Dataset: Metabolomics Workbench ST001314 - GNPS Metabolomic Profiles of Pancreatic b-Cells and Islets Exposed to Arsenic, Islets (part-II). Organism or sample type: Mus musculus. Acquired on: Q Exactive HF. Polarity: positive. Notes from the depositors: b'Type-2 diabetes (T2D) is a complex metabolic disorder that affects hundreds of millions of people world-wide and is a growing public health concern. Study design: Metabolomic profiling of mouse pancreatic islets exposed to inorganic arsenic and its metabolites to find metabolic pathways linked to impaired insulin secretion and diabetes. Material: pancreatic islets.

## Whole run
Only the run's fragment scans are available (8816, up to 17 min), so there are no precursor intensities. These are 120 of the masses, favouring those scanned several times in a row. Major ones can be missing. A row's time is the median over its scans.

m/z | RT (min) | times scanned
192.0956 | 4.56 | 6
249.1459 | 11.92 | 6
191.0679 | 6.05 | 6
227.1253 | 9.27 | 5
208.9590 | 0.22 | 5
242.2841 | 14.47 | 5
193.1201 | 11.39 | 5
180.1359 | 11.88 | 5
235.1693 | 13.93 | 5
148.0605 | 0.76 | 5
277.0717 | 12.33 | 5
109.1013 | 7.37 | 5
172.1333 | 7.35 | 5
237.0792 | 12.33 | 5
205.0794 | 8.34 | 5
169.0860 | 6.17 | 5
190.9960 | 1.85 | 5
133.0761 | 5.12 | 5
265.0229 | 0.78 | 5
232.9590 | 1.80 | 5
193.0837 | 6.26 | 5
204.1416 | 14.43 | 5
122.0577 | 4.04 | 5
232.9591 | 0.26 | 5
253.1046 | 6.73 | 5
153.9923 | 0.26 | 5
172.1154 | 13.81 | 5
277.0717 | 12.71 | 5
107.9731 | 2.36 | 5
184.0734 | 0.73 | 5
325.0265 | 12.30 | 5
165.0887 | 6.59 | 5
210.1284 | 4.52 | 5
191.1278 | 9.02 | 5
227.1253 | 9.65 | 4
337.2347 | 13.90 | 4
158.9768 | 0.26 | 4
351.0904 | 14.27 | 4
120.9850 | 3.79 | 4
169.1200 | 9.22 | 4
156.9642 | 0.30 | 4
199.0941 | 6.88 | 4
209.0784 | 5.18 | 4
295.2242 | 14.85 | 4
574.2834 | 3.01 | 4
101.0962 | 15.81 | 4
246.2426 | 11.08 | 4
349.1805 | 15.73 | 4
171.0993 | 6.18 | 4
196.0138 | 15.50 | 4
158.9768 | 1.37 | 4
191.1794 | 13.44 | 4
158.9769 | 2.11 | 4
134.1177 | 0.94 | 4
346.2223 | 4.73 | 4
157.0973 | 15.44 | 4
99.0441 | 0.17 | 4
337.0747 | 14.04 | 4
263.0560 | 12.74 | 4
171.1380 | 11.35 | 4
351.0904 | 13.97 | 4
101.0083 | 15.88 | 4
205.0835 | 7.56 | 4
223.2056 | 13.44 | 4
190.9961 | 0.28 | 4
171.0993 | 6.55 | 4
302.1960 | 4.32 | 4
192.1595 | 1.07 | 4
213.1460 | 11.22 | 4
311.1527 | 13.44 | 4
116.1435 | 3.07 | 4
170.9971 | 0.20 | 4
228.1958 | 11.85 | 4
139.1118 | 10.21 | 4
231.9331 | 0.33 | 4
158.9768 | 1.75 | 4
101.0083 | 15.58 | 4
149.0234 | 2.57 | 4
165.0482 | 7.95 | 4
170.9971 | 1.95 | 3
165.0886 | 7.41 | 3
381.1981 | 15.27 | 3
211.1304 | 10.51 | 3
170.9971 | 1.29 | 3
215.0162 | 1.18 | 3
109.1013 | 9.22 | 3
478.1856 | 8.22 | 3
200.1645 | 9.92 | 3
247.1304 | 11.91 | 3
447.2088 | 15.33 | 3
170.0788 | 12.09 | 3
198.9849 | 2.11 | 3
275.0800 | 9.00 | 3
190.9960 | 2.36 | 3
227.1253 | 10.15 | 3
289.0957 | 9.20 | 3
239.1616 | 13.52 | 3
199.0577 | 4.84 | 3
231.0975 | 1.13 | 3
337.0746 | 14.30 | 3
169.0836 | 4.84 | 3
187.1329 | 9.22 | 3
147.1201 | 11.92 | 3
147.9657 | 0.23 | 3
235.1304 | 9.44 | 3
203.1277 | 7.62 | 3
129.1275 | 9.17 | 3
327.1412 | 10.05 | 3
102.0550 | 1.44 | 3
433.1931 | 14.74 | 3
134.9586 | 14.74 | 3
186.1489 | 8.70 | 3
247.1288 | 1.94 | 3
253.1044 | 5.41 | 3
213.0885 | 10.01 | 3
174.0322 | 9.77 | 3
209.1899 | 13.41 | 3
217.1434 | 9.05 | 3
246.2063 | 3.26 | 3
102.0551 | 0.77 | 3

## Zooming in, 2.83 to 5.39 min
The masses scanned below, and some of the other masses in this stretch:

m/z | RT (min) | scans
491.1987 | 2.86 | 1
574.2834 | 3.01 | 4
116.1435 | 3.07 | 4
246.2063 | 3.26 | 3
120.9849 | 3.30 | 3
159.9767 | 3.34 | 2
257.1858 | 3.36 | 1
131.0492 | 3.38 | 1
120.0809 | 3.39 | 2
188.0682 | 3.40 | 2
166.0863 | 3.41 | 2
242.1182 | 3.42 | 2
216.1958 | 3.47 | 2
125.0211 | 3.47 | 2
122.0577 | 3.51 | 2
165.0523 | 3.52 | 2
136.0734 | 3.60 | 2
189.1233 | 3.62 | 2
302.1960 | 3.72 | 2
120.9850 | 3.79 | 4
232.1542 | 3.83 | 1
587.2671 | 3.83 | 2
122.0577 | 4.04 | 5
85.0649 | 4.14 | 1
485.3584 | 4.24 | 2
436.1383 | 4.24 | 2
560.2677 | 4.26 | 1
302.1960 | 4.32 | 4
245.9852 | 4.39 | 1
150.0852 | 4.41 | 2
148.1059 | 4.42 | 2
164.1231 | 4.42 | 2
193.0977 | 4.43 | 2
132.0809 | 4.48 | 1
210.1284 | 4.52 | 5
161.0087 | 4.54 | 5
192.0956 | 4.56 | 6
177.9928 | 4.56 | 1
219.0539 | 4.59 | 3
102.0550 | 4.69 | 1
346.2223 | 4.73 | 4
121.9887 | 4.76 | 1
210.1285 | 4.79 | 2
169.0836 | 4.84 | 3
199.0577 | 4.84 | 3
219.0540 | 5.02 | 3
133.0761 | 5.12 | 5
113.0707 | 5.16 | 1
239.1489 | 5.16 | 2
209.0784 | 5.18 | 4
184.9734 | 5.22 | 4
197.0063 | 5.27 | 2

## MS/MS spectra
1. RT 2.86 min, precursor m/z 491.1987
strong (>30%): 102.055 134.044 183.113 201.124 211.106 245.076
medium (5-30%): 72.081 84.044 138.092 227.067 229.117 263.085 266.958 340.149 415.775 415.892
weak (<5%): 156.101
C19H31N4O11+; most likely C19H30N4O11 as [M+H]+. No structure assigned. Likely class: Polypeptides.
Assigned peaks:
m/z 245.076 C9H13N2O6+
m/z 229.117 C10H17N2O4+
m/z 227.067 C9H11N2O5+
m/z 201.124 C9H17N2O3+
m/z 183.113 C9H15N2O2+
m/z 156.101 C8H14NO2+
m/z 138.092 C8H12NO+
m/z 134.044 C4H8NO4+
m/z 102.055 C4H8NO2+
m/z 84.044 C4H6NO+
m/z 72.081 C4H10N+
Candidates for C19H30N4O11 [M+H]+, with the chance of each:
CC(C)C(NC(=O)C(N)CCC(=O)O)C(=O)NC(CCC(=O)O)C(=O)NC(CC(=O)O)C(=O)O (in silico) (0.18)
something else (0.82)

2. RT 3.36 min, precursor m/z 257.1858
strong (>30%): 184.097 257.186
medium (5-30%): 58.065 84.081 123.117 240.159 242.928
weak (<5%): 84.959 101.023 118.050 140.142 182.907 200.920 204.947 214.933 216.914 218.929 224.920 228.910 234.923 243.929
C13H25N2O3+; most likely C13H24N2O3 as [M+H]+. No structure assigned.
Assigned peaks:
m/z 257.186 C13H25N2O3+ (precursor)
m/z 240.159 C13H22NO3+ (loss of NH3)
m/z 184.097 C9H14NO3+ (loss of C4H11N)
m/z 123.117 C9H15+ (loss of C4H10N2O3)
m/z 118.050 C4H8NO3+ (loss of C9H17N)
m/z 101.023 C4H5O3+ (loss of C9H20N2)
m/z 84.081 C5H10N+ (loss of C8H15NO3)
m/z 58.065 C3H8N+ (loss of C10H17NO3)
Candidates for C13H24N2O3 [M+H]+, with the chance of each:
CC1(C)CC(NC(=O)CCC(=O)O)CC(C)(C)N1 (0.49)
something else (0.51)

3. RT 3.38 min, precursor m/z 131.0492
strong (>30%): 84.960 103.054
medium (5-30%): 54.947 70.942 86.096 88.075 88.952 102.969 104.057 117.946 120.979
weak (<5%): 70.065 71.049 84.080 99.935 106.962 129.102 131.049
Ion formula probably C9H7O+. This spectrum alone may not be enough to confirm it.

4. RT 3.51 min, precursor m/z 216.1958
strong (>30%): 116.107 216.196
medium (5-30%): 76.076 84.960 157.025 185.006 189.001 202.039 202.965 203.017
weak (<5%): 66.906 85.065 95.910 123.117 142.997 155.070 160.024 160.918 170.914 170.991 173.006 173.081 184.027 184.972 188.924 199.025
C12H26NO2+; most likely C12H25NO2 as [M+H]+. No structure assigned.

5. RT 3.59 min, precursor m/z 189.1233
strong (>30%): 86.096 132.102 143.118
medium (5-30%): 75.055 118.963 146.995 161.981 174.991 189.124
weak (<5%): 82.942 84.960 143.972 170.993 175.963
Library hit: Gly-Leu; C8H16N2O3; [M+H]+; CC(C)CC(NC(=O)CN)C(=O)O. Alternative with the same formula: Gly-Ile (CCC(C)C(NC(=O)CN)C(=O)O).
Assigned peaks:
m/z 189.124 C8H17N2O3+ (precursor)
m/z 143.118 C7H15N2O+ (loss of CH2O2)
m/z 132.102 C6H14NO2+ (loss of C2H3NO)
m/z 86.096 C5H12N+ (loss of C3H5NO3)

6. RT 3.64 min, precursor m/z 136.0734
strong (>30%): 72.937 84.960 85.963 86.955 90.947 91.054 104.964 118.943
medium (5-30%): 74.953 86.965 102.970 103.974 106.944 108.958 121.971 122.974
Likely inorganic or metal-containing ion.

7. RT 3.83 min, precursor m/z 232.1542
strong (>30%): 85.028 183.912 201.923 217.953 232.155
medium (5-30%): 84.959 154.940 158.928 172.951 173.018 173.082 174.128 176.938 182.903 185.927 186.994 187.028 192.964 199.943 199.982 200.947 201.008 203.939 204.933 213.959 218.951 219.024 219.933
[M+H]+ of CAR 4:0, C11H21NO4 (rule-based lipid annotation).
Assigned peaks:
m/z 232.155 C11H22NO4+ (precursor)
m/z 173.082 C8H13O4+ (loss of C3H9N)
m/z 85.028 C4H5O2+ (loss of C7H17NO2)

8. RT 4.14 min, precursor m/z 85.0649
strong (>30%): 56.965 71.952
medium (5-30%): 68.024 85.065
Ion formula probably C5H9O+. This spectrum alone may not be enough to confirm it.

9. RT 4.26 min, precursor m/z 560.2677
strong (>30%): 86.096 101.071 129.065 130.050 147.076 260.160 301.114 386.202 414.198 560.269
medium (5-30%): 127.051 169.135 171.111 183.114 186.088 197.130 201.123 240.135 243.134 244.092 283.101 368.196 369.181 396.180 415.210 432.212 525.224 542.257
C22H38N7O10+; most likely C22H37N7O10 as [M+H]+. No structure assigned.
Assigned peaks:
m/z 560.269 C22H38N7O10+ (precursor)
m/z 542.257 C22H36N7O9+ (loss of H2O)
m/z 415.210 C20H27N6O4+
m/z 414.198 C17H28N5O7+ (loss of C5H10N2O3)
m/z 386.202 C15H32NO10+ (loss of C7H6N6)
m/z 301.114 C11H17N4O6+
m/z 260.160 C11H22N3O4+
m/z 244.092 C9H14N3O5+
m/z 201.123 C9H17N2O3+
m/z 186.088 C7H12N3O3+
m/z 183.114 C9H15N2O2+
m/z 147.076 C5H11N2O3+
m/z 130.050 C5H8NO3+
m/z 129.065 C5H9N2O2+
m/z 127.051 C5H7N2O2+
m/z 101.071 C4H9N2O+
m/z 86.096 C5H12N+

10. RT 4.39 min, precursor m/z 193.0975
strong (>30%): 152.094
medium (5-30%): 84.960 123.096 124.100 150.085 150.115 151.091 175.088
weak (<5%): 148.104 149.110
Ion formula probably C10H13N2O2+. May be an in-source fragment.
Assigned peaks:
m/z 152.094 C8H12N2O+•

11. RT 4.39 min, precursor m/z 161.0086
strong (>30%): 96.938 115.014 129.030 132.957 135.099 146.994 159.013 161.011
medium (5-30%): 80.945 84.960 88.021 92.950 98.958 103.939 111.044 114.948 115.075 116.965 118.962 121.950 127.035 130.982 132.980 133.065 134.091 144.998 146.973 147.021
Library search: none. Formula: undetermined. Losses from the precursor: C3H6 to 118.962.

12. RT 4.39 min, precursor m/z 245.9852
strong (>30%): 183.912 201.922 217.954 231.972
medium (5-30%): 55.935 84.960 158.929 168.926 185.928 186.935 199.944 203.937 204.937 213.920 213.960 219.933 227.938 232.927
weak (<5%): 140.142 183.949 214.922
Likely inorganic or metal-containing ion.

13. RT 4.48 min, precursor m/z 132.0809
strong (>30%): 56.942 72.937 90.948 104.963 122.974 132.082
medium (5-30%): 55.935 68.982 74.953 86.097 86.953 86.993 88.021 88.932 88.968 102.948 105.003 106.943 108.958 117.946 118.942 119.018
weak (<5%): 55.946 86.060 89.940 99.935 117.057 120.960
Ion formula probably C9H10N+. This spectrum alone may not be enough to confirm it. Some main peaks are unassigned, so the spectrum may be mixed.

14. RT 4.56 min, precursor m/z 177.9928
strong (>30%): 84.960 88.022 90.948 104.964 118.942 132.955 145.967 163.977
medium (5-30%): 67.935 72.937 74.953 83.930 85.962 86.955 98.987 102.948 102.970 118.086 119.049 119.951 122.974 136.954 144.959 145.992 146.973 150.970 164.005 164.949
Likely inorganic or metal-containing ion.

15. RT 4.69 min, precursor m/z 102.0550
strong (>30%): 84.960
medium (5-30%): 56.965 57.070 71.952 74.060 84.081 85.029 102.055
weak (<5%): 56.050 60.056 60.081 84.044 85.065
The ion is C4H8NO2+. Some main peaks are unassigned, so the spectrum may be mixed.

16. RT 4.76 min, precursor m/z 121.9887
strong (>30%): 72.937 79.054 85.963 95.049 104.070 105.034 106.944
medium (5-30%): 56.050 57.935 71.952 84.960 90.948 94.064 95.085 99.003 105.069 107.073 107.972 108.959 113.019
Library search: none. Formula: undetermined.

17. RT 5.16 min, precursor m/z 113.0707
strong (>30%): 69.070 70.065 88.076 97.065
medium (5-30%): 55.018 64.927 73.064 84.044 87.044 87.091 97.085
Ion formula probably C5H9N2O+.

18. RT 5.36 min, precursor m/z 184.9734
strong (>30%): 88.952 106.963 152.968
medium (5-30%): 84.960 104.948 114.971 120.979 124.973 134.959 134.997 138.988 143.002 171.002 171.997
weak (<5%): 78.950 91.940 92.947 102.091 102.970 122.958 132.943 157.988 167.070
Likely inorganic or metal-containing ion.

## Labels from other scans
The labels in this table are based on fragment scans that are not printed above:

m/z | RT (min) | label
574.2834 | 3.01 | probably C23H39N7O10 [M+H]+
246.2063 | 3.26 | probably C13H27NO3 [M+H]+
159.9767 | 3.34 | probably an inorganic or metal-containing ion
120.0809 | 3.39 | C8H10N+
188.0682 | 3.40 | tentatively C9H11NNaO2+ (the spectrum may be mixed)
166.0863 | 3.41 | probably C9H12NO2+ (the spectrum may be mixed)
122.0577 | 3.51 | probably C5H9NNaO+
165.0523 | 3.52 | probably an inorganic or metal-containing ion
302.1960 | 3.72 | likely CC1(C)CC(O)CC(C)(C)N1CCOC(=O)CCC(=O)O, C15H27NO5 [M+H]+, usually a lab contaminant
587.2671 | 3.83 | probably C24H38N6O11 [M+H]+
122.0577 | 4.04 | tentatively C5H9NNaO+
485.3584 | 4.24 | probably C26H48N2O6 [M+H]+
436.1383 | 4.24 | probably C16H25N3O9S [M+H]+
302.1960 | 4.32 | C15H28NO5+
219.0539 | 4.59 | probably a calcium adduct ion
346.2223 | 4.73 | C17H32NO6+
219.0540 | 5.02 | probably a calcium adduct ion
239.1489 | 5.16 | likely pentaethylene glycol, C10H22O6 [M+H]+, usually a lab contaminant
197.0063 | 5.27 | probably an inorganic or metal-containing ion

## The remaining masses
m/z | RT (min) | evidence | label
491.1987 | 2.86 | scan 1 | probably C19H30N4O11 [M+H]+
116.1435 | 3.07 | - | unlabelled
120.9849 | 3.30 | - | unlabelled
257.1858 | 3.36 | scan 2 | probably C13H24N2O3 [M+H]+
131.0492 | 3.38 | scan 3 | tentatively C9H7O+
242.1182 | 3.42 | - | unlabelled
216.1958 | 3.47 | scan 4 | probably C12H25NO2 [M+H]+
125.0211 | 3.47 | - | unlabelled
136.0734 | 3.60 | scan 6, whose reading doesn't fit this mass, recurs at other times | unlabelled (perhaps background, or a peak's tail)
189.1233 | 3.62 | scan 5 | putatively Gly-Leu or an isomer, C8H16N2O3 [M+H]+
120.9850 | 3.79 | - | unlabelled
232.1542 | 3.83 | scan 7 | CAR 4:0, C11H21NO4 [M+H]+
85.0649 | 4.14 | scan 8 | tentatively C5H9O+
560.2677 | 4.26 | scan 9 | probably C22H37N7O10 [M+H]+
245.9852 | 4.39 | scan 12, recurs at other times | probably an inorganic or metal-containing ion (perhaps background, or a peak's tail)
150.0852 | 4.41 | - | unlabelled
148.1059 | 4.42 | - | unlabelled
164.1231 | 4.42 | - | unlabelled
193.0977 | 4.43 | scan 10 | tentatively C10H13N2O2+
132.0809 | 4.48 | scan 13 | tentatively C9H10N+ (the spectrum may be mixed)
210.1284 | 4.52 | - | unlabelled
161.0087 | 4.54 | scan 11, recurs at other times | unlabelled (perhaps background, or a peak's tail)
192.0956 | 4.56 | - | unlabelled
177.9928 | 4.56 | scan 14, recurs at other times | probably an inorganic or metal-containing ion (perhaps background, or a peak's tail)
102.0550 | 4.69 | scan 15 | probably C4H8NO2+ (the spectrum may be mixed)
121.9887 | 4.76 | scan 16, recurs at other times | unlabelled (perhaps background, or a peak's tail)
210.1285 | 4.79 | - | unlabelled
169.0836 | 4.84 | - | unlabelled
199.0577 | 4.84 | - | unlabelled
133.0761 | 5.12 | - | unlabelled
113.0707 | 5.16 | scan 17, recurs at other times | tentatively C5H9N2O+ (perhaps background, or a peak's tail)
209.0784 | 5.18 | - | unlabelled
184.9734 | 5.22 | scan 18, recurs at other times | probably an inorganic or metal-containing ion (perhaps background, or a peak's tail)